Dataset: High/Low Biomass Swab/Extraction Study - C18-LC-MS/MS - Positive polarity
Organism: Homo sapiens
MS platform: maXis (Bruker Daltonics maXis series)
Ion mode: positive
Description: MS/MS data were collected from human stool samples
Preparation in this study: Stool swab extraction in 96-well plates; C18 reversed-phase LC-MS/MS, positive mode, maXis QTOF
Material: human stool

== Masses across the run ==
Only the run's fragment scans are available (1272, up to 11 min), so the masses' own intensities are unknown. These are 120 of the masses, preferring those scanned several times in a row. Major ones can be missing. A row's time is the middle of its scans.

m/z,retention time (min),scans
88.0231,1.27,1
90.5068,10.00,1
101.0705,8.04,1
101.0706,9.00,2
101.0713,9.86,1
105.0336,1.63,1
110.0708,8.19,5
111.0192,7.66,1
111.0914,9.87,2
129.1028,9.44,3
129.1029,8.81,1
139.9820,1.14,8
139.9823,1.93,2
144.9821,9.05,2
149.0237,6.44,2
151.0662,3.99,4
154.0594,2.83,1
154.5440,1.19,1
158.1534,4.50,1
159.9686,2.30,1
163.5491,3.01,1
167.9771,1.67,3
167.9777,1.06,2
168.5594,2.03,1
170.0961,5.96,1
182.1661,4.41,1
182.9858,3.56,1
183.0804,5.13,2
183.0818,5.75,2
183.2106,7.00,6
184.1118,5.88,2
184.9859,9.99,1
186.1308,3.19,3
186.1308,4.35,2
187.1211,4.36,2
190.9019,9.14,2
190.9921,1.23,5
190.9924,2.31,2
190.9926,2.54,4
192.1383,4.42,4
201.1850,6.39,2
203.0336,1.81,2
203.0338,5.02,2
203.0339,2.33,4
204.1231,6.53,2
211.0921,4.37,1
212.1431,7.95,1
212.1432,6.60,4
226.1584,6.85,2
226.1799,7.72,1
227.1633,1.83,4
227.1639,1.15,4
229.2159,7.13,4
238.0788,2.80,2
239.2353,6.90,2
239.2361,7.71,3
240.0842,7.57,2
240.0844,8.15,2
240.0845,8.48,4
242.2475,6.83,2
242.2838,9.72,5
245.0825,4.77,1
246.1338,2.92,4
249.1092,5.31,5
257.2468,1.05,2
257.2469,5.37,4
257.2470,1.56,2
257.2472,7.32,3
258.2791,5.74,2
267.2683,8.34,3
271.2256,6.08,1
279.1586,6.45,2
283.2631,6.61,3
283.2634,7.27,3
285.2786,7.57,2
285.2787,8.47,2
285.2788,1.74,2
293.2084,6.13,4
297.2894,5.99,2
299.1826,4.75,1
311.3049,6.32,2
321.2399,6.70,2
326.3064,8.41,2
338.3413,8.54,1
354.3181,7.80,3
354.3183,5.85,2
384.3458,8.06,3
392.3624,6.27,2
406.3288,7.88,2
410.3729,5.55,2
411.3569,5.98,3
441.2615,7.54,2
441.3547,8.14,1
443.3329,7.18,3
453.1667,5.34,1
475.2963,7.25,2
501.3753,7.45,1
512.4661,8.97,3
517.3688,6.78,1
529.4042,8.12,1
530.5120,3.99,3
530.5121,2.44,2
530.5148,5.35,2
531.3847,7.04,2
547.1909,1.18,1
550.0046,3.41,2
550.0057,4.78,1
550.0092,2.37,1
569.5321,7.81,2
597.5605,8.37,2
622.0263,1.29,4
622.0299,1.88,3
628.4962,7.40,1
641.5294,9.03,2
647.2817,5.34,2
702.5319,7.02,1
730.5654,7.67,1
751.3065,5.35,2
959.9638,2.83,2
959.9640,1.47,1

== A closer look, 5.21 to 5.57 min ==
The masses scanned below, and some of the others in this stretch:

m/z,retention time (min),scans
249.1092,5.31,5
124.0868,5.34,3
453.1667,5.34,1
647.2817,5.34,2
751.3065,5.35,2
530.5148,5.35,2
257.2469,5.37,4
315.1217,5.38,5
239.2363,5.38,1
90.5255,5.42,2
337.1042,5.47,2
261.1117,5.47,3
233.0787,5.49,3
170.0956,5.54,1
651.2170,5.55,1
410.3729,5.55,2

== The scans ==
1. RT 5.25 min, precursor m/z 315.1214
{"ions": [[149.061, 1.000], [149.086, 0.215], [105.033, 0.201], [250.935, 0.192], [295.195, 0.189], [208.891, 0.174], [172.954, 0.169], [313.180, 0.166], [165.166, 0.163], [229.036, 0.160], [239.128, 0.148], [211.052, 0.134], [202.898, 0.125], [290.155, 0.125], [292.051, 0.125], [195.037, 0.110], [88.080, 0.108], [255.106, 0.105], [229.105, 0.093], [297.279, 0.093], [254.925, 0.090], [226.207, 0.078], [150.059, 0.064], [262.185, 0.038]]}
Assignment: Tentative composition C18H19O5+. A better scan would help confirm this. Some main peaks are unassigned, so the spectrum may be mixed.

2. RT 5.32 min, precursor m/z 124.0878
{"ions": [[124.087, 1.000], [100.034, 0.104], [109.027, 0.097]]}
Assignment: Tentative composition C6H10N3+. A better scan would help confirm this.

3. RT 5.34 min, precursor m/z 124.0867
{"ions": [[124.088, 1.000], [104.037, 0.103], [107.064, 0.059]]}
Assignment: Tentative composition C6H10N3+. A better scan would help confirm this.

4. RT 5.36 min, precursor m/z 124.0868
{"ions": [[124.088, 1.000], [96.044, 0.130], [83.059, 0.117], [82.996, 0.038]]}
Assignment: Tentative composition C6H10N3+. A better scan would help confirm this.

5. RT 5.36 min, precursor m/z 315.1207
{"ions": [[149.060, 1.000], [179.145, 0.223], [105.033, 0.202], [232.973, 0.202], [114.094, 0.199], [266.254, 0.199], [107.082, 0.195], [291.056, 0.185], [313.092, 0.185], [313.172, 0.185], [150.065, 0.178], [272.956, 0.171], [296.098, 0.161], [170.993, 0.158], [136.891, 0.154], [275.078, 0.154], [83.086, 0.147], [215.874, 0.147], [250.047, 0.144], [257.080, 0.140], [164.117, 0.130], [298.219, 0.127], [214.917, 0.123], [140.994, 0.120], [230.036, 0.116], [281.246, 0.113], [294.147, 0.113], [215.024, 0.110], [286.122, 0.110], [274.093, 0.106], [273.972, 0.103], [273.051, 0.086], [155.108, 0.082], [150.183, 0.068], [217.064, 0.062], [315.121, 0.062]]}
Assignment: Tentative composition C18H19O5+. A better scan would help confirm this. Some main peaks are unassigned, so the spectrum may be mixed.

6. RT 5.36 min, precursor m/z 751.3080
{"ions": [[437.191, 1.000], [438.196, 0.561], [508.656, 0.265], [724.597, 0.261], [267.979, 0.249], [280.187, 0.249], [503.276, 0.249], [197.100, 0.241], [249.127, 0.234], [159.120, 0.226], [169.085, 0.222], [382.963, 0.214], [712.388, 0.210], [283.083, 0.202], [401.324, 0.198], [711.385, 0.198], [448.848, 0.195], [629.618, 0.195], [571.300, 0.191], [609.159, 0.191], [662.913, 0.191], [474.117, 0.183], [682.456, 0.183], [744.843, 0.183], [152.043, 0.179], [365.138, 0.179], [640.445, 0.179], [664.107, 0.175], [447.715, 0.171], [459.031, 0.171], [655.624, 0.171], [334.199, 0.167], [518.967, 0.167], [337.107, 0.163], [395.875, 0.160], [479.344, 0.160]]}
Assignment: Candidate ion formulas, none certain: C40H51N2O8S2+, score 0.13. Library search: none.

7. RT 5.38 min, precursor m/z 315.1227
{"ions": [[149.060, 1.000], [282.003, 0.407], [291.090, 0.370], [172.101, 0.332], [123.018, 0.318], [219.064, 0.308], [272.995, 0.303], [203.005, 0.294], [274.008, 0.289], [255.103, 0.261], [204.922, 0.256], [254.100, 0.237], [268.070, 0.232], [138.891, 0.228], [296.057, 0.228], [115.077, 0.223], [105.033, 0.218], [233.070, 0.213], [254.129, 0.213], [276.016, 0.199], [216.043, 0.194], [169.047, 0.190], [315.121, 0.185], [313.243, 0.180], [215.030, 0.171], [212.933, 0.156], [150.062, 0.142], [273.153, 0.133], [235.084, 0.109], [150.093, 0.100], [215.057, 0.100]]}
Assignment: Tentative composition C18H19O5+. A better scan would help confirm this. Some main peaks are unassigned, so the spectrum may be mixed.

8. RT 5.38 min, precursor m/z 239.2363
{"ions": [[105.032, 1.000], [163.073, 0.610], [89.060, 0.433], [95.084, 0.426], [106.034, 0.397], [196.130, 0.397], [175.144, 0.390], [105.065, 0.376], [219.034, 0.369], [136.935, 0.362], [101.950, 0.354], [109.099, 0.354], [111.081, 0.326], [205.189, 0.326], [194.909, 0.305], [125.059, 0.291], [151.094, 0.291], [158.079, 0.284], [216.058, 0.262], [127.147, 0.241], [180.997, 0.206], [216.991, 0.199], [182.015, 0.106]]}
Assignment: Small ions: 127.147 C9H19+. No formula scored well. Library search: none.

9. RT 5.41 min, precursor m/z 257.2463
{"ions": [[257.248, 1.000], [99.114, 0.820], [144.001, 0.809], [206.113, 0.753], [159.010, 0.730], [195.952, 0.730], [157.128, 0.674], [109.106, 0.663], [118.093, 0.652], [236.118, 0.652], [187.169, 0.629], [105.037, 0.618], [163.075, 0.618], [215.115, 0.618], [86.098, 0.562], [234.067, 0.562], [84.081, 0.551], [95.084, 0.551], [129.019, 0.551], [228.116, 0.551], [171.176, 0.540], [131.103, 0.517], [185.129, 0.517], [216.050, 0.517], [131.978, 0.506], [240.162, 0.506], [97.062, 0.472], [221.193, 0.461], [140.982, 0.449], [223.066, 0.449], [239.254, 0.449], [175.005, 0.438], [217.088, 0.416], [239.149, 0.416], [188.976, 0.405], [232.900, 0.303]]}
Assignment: No formula scored well. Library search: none.

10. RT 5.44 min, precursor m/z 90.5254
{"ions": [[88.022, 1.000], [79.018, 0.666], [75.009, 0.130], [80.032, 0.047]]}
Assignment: No formula scored well. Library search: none.

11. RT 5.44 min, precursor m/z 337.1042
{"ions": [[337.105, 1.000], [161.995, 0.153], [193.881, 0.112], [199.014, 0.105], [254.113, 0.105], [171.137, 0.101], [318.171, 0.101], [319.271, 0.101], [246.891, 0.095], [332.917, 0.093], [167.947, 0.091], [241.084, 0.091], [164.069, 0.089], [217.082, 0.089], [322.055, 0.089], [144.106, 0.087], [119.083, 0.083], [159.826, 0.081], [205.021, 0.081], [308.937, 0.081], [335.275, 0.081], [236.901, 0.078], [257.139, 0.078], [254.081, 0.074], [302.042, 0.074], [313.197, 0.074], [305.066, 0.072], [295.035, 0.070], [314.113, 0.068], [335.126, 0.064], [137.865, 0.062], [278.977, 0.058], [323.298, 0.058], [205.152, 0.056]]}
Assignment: Ion formula C18H18NaO5+; adduct and structure open. This ion alone may not settle the call.

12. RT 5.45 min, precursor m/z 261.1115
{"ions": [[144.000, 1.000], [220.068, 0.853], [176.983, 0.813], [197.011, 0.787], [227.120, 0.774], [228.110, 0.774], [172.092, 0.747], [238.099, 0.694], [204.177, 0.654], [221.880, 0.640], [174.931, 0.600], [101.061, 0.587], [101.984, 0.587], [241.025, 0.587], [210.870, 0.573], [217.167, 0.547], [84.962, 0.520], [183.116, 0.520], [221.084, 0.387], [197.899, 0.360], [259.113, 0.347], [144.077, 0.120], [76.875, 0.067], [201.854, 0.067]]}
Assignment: Tentative composition C13H18NaO4+. This ion alone may not settle the call. Some main peaks are unassigned, so the spectrum may be mixed.

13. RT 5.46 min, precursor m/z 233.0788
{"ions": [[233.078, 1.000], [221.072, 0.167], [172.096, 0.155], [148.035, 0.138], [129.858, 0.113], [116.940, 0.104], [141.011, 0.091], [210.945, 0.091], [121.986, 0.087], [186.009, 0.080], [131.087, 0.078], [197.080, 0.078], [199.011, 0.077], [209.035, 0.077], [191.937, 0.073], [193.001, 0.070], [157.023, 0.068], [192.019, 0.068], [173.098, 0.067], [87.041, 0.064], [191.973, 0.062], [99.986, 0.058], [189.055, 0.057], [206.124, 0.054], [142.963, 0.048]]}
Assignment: Tentative composition C11H14NaO4+. This ion alone may not settle the call.

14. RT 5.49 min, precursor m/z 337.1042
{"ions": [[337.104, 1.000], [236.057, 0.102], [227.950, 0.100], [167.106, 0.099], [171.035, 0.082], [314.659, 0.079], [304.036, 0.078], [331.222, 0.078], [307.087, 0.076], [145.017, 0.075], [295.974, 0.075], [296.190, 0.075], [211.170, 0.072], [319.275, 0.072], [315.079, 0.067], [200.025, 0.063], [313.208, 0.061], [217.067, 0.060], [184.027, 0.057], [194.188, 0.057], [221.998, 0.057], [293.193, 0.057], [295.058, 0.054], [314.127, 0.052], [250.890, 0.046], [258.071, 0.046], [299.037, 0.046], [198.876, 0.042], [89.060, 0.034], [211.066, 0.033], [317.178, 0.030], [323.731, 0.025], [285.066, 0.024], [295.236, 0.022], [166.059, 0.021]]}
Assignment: Tentative composition C18H18NaO5+. This ion alone may not settle the call.

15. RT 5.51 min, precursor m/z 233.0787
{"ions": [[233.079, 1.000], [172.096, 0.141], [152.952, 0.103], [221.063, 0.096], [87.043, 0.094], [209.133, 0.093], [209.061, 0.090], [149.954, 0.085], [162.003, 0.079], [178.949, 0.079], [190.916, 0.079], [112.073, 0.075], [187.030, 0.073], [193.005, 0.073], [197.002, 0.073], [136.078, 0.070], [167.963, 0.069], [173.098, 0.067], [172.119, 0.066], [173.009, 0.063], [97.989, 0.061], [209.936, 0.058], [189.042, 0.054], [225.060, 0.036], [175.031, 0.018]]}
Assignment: Tentative composition C11H14NaO4+. This ion alone may not settle the call.

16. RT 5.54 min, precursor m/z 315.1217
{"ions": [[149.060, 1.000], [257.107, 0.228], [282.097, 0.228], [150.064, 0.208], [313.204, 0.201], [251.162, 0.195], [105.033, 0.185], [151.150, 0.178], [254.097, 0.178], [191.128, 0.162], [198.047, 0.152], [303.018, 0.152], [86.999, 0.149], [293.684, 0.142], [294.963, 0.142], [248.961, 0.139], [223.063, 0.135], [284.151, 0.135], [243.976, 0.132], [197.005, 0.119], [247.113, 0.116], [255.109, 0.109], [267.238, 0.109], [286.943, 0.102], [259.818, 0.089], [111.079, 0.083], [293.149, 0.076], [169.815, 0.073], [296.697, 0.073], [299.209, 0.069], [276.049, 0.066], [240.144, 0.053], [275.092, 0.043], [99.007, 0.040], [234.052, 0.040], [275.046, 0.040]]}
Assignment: Tentatively Diethylene glycol dibenzoate, O=C(OCCOCCOC(=O)c1ccccc1)c1ccccc1 or a related isomer (C18H18O5, [M+H]+). Some main peaks are unassigned, so the spectrum may be mixed.

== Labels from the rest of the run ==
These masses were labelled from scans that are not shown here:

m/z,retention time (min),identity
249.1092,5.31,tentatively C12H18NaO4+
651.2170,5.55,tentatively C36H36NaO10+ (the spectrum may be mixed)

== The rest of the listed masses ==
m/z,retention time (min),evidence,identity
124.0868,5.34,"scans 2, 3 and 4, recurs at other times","tentatively C6H10N3+ (perhaps background, or a peak's tail)"
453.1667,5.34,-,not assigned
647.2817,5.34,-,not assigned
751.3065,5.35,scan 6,not assigned
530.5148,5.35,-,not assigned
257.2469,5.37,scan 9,not assigned
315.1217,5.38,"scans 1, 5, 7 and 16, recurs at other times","tentatively Diethylene glycol dibenzoate or an isomer, C18H18O5 [M+H]+ (the spectrum may be mixed), usually a lab contaminant (perhaps background, or a peak's tail)"
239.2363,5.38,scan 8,not assigned
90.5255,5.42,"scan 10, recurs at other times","not assigned (perhaps background, or a peak's tail)"
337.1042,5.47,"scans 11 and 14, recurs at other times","probably C18H18NaO5+ (perhaps background, or a peak's tail)"
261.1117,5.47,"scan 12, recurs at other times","tentatively C13H18NaO4+ (the spectrum may be mixed) (perhaps background, or a peak's tail)"
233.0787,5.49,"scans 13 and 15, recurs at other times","tentatively C11H14NaO4+ (perhaps background, or a peak's tail)"
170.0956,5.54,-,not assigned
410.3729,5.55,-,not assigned